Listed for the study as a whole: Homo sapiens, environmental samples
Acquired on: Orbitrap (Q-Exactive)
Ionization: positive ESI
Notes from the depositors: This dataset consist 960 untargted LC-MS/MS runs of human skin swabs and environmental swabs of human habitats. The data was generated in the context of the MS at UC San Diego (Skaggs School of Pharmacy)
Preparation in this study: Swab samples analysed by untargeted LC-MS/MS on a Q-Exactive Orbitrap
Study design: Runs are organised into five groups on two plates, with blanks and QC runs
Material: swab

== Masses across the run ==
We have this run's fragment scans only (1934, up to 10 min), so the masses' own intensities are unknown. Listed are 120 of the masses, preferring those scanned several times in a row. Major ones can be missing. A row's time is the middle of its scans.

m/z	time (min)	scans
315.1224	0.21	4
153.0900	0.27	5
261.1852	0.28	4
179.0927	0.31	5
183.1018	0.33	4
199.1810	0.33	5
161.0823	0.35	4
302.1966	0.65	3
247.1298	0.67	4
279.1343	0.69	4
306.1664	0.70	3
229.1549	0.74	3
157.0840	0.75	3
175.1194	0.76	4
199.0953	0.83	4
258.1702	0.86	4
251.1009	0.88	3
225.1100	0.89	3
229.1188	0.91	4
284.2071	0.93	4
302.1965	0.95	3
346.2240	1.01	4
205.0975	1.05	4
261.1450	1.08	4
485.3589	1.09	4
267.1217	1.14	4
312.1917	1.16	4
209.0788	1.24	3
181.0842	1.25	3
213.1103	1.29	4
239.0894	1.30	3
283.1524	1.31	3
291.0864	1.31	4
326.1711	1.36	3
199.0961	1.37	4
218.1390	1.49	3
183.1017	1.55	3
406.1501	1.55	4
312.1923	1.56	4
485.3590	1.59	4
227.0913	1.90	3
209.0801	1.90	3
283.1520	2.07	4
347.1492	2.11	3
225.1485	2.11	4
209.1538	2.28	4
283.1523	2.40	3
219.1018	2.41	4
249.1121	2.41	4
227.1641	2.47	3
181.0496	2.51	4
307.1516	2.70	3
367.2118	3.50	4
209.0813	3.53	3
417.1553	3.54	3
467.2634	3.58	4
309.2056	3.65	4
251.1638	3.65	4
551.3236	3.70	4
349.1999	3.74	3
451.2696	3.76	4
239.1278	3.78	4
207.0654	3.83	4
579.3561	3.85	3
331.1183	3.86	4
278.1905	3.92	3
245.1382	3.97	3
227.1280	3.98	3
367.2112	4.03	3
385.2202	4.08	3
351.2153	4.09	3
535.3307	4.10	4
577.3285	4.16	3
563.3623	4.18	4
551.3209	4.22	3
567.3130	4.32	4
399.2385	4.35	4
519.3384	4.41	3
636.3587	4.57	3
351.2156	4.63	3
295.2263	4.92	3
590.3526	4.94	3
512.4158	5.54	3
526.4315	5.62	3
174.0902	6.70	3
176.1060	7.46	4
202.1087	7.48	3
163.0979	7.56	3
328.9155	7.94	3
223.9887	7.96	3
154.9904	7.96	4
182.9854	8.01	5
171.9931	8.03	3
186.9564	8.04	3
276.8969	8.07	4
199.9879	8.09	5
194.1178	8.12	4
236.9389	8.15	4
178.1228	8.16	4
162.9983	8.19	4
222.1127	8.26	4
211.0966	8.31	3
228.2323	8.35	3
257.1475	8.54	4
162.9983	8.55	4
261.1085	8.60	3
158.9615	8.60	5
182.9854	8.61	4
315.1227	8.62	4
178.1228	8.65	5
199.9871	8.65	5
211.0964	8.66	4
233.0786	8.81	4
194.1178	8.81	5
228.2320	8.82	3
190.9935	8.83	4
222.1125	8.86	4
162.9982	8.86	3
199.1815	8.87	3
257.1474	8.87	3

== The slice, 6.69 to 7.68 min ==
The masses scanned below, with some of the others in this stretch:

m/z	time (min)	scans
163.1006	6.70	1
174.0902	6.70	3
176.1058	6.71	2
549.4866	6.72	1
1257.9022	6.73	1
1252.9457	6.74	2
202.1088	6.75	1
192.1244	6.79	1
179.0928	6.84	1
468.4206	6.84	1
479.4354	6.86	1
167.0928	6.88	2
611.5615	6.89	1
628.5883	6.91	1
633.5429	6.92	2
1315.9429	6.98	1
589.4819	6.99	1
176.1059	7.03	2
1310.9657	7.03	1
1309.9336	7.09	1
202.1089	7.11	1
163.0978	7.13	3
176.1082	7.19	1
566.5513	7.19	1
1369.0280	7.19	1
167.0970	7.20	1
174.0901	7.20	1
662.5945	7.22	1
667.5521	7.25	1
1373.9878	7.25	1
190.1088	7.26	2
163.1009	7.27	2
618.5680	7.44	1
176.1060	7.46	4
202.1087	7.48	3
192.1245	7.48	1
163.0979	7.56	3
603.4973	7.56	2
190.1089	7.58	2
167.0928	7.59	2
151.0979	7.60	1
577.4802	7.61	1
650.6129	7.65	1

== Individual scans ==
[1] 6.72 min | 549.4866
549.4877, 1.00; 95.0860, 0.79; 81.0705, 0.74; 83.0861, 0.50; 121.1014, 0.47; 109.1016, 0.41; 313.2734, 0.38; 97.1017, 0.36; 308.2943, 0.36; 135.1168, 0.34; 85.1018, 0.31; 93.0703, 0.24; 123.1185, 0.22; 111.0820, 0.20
Likely formula C35H66O5 ([M+H-H2O]+, ion C35H65O4+). Likely class: Glycerolipids.
Peaks:
  549.4877 = C35H65O4+ (precursor)
  313.2734 = C19H37O3+
  135.1168 = C10H15+
  109.1016 = C8H13+
  97.1017 = C7H13+
  95.0860 = C7H11+
  93.0703 = C7H9+
  85.1018 = C6H13+
  83.0861 = C6H11+
  81.0705 = C6H9+

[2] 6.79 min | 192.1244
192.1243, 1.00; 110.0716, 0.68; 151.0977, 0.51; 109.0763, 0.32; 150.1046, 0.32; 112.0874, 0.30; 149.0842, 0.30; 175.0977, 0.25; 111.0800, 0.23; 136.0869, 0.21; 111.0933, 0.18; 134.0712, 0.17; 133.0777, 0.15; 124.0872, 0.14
The ion is C9H14N5+.
Peaks:
  192.1243 = C9H14N5+ (precursor)
  175.0977 = C9H11N4+
  151.0977 = C7H11N4+
  136.0869 = C7H10N3+
  134.0712 = C7H8N3+
  124.0872 = C6H10N3+
  112.0874 = C5H10N3+
  110.0716 = C5H8N3+
  109.0763 = C6H9N2+

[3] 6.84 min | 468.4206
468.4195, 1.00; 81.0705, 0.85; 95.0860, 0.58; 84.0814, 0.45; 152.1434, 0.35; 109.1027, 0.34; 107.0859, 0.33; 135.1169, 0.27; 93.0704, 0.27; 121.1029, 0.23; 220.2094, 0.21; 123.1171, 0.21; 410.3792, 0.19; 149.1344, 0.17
Likely formula C32H53NO ([M+H]+, ion C32H54NO+). Likely class: Prenol lipids.
Peaks:
  468.4195 = C32H54NO+ (precursor)
  410.3792 = C29H48N+
  152.1434 = C10H18N+
  135.1169 = C10H15+
  123.1171 = C9H15+
  107.0859 = C8H11+
  95.0860 = C7H11+
  93.0704 = C7H9+
  84.0814 = C5H10N+
  81.0705 = C6H9+

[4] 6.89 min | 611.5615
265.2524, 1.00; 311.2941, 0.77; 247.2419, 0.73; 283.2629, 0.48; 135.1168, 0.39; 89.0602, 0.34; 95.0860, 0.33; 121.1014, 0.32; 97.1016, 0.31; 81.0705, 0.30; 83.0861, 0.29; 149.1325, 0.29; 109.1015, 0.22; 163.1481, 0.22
Tentative composition C38H75O5+.
Peaks:
  311.2941 = C20H39O2+
  283.2629 = C18H35O2+
  265.2524 = C18H33O+
  247.2419 = C18H31+
  163.1481 = C12H19+
  149.1325 = C11H17+
  135.1168 = C10H15+
  109.1015 = C8H13+
  97.1016 = C7H13+
  95.0860 = C7H11+
  83.0861 = C6H11+
  81.0705 = C6H9+

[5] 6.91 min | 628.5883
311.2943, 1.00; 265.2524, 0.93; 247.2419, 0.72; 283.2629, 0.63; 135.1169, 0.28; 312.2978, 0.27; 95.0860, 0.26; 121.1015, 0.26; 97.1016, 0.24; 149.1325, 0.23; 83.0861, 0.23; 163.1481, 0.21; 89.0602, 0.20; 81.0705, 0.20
Likely formula C38H74O5 ([M+NH4]+, ion C38H78NO5+).
Peaks:
  311.2943 = C20H39O2+
  283.2629 = C18H35O2+
  265.2524 = C18H33O+
  247.2419 = C18H31+
  163.1481 = C12H19+
  149.1325 = C11H17+
  135.1169 = C10H15+
  97.1016 = C7H13+
  95.0860 = C7H11+
  83.0861 = C6H11+
  81.0705 = C6H9+

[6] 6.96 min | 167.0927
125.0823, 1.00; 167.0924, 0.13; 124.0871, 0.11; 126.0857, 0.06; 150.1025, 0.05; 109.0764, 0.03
Likely formula C7H10N4O ([M+H]+, ion C7H11N4O+).
Peaks:
  167.0924 = C7H11N4O+ (precursor)
  125.0823 = C5H9N4+
  124.0871 = C6H10N3+
Possible structures for C7H10N4O [M+H]+ (probability):
  CC(=O)Nc1nc(C)nc(C)n1 (in silico) 0.06
  CC(=O)Nc1nnc(C)c(C)n1 (in silico) 0.05
  N-[6-(methylamino)pyrimidin-4-yl]acetamide, CNc1cc(NC(C)=O)ncn1 0.04
  other 0.85

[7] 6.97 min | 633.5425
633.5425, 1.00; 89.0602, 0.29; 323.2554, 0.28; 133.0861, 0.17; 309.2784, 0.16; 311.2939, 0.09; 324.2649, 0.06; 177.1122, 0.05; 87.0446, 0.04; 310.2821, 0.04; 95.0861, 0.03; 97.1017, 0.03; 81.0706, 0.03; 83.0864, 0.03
Appears at about the same time as scan 5, and the two masses fit one molecule, C38H74O5, as [M+NH4]+ there and [M+Na]+ here. That would make the ion C38H74NaO5+.
Peaks:
  633.5425 = C38H74NaO5+ (precursor)
  323.2554 = C18H36NaO3+
  311.2939 = C20H39O2+
  97.1017 = C7H13+
  95.0861 = C7H11+
  87.0446 = C4H7O2+
  83.0864 = C6H11+
  81.0706 = C6H9+

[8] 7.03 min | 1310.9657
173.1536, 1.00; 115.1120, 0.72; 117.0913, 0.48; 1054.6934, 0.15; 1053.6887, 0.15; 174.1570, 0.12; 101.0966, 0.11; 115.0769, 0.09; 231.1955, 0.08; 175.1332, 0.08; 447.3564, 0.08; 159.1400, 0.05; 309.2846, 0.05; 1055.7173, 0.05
By mass alone: 117.0913 C6H13O2+, 115.1120 C7H15O+, 101.0966 C6H13O+. No confident formula. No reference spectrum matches.

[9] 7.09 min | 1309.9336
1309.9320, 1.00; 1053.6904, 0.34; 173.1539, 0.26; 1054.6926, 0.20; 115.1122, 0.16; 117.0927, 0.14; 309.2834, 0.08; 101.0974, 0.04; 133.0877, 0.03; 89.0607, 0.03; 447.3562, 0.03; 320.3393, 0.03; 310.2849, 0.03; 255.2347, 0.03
By mass alone: 173.1539 C10H21O2+, 115.1122 C7H15O+. No confident formula. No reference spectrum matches.

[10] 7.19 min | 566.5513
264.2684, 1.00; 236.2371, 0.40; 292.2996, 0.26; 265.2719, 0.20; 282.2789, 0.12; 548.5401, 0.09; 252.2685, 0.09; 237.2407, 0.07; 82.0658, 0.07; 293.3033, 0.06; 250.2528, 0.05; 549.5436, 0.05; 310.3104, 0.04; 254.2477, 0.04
[M+H]+ of Cer 36:1;O2, C36H71NO3 (rule-based lipid annotation).
Peaks:
  548.5401 = C36H70NO2+
  310.3104 = C20H40NO+
  292.2996 = C20H38N+
  282.2789 = C18H36NO+
  264.2684 = C18H34N+
  252.2685 = C17H34N+
  250.2528 = C17H32N+
  236.2371 = C16H30N+
  82.0658 = C5H8N+

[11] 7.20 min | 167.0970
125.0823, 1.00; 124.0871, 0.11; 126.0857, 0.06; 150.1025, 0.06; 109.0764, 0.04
No confident formula. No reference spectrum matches.

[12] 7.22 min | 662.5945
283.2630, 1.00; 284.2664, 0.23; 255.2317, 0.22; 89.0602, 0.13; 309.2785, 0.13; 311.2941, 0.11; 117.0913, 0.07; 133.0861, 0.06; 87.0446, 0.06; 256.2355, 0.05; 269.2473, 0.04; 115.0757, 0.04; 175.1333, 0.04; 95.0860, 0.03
By mass alone: 133.0861 C6H13O3+, 117.0913 C6H13O2+, 89.0602 C4H9O2+, 87.0446 C4H7O2+. Ranked ion formulas (unconfirmed): C38H80NO7+, score 0.33. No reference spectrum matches.

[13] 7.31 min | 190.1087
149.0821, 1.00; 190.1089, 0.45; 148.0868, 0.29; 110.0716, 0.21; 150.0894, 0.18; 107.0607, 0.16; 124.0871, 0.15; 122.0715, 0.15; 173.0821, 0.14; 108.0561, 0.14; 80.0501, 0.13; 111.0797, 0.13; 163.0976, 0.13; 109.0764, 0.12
The ion is C9H12N5+.
Peaks:
  190.1089 = C9H12N5+ (precursor)
  173.0821 = C9H9N4+
  163.0976 = C8H11N4+
  150.0894 = C7H10N4+•
  149.0821 = C7H9N4+
  148.0868 = C8H10N3+
  124.0871 = C6H10N3+
  122.0715 = C6H8N3+
  110.0716 = C5H8N3+
  109.0764 = C6H9N2+
  108.0561 = C5H6N3+
  107.0607 = C6H7N2+
  80.0501 = C5H6N+

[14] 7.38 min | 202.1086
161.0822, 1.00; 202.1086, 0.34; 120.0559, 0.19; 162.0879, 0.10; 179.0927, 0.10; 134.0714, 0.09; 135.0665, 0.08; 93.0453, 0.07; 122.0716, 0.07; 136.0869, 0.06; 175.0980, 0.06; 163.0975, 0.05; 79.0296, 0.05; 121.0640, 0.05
The ion is C10H12N5+.
Peaks:
  202.1086 = C10H12N5+ (precursor)
  175.0980 = C9H11N4+
  163.0975 = C8H11N4+
  161.0822 = C8H9N4+
  136.0869 = C7H10N3+
  134.0714 = C7H8N3+
  122.0716 = C6H8N3+
  120.0559 = C6H6N3+
  93.0453 = C5H5N2+
  79.0296 = C4H3N2+

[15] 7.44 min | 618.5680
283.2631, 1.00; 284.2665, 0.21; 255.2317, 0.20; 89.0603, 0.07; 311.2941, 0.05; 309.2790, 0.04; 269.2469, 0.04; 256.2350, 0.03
Likely formula C36H72O6 ([M+NH4]+, ion C36H76NO6+).
Peaks:
  311.2941 = C20H39O2+
  309.2790 = C20H37O2+
  283.2631 = C18H35O2+
  269.2469 = C17H33O2+
  255.2317 = C16H31O2+
Possible structures for C36H72O6 [M+NH4]+ (probability):
  2-[2-[2-(2-dodecoxyethoxy)ethoxy]ethoxy]ethyl hexadecanoate, CCCCCCCCCCCCCCCC(=O)OCCOCCOCCOCCOCCCCCCCCCCCC 0.26
  CCCCCCCCCCCCCCCCCCCCCCCCCCCC(=O)OCCOCCOCCOCCO (in silico) 0.09
  other 0.65

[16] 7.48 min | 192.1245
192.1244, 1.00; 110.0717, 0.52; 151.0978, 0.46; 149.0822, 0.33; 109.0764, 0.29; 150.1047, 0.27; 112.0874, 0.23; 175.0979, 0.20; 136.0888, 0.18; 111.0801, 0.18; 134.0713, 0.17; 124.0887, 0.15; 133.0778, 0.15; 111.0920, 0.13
The ion is C9H14N5+.
Peaks:
  192.1244 = C9H14N5+ (precursor)
  175.0979 = C9H11N4+
  151.0978 = C7H11N4+
  149.0822 = C7H9N4+
  134.0713 = C7H8N3+
  112.0874 = C5H10N3+
  111.0920 = C6H11N2+
  110.0717 = C5H8N3+
  109.0764 = C6H9N2+

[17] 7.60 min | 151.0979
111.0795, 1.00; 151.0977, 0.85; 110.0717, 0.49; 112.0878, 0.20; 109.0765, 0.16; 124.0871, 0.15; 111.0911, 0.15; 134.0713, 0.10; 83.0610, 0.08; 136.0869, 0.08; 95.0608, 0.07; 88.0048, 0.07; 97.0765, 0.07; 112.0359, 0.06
The ion is C7H11N4+.
Peaks:
  151.0977 = C7H11N4+ (precursor)
  134.0713 = C7H8N3+
  124.0871 = C6H10N3+
  112.0878 = C5H10N3+
  111.0911 = C6H11N2+
  110.0717 = C5H8N3+
  109.0765 = C6H9N2+
  97.0765 = C5H9N2+
  95.0608 = C5H7N2+
  83.0610 = C4H7N2+

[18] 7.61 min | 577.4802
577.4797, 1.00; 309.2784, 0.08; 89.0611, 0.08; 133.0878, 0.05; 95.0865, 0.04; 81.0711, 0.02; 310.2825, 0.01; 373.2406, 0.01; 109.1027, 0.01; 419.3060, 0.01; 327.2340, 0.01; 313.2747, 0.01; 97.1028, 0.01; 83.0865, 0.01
Tentative composition C34H66NaO5+.

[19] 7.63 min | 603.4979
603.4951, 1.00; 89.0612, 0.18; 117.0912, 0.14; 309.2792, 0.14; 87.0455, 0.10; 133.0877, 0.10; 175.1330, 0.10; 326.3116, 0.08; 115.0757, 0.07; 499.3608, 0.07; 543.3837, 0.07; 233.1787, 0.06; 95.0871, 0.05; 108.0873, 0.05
Tentative composition C38H67O5+.

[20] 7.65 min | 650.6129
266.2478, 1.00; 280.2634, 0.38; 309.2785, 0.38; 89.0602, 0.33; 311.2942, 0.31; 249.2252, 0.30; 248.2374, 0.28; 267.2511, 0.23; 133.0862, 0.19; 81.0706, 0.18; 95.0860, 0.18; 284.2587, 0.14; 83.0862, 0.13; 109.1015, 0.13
By mass alone: 133.0862 C6H13O3+, 109.1015 C8H13+, 95.0860 C7H11+, 89.0602 C4H9O2+, 83.0862 C6H11+, 81.0706 C6H9+. No confident formula. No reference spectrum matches.

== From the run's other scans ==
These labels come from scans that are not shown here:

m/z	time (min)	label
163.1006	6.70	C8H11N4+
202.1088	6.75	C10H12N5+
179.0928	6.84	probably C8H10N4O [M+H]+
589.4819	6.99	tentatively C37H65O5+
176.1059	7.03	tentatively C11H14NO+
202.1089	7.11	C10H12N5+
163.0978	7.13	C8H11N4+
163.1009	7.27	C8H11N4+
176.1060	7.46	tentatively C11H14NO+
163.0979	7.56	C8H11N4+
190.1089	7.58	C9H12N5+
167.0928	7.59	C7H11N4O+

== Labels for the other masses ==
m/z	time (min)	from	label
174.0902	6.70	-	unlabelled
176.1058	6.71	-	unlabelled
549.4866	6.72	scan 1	probably C35H66O5 [M+H-H2O]+
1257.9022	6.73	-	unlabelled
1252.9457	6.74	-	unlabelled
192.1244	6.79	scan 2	C9H14N5+
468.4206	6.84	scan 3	probably C32H53NO [M+H]+
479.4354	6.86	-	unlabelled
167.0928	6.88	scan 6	probably C7H10N4O [M+H]+
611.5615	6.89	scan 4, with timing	probably [M+H]+ of the molecule that gives 628.5883 (C38H74O5)
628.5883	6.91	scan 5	probably C38H74O5 [M+NH4]+
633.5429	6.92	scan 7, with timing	probably [M+Na]+ of the molecule that gives 628.5883 (C38H74O5)
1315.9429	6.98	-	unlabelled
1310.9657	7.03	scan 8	unlabelled
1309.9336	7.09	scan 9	unlabelled
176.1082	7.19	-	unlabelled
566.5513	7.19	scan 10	Cer 36:1;O2, C36H71NO3 [M+H]+
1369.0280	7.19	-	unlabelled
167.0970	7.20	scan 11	unlabelled
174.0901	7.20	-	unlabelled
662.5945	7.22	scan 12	unlabelled
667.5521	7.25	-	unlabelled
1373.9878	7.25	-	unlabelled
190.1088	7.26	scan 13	C9H12N5+
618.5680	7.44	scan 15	probably C36H72O6 [M+NH4]+
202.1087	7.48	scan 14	C10H12N5+
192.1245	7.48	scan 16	C9H14N5+
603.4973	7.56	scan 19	tentatively C38H67O5+
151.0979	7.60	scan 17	C7H11N4+
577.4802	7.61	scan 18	tentatively C34H66NaO5+
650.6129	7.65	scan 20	unlabelled

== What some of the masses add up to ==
- At 6.91 min, 3 masses probably come from one molecule, C38H74O5: 628.5883 [M+NH4]+, 611.5615 [M+H]+ and 633.5429 [M+Na]+.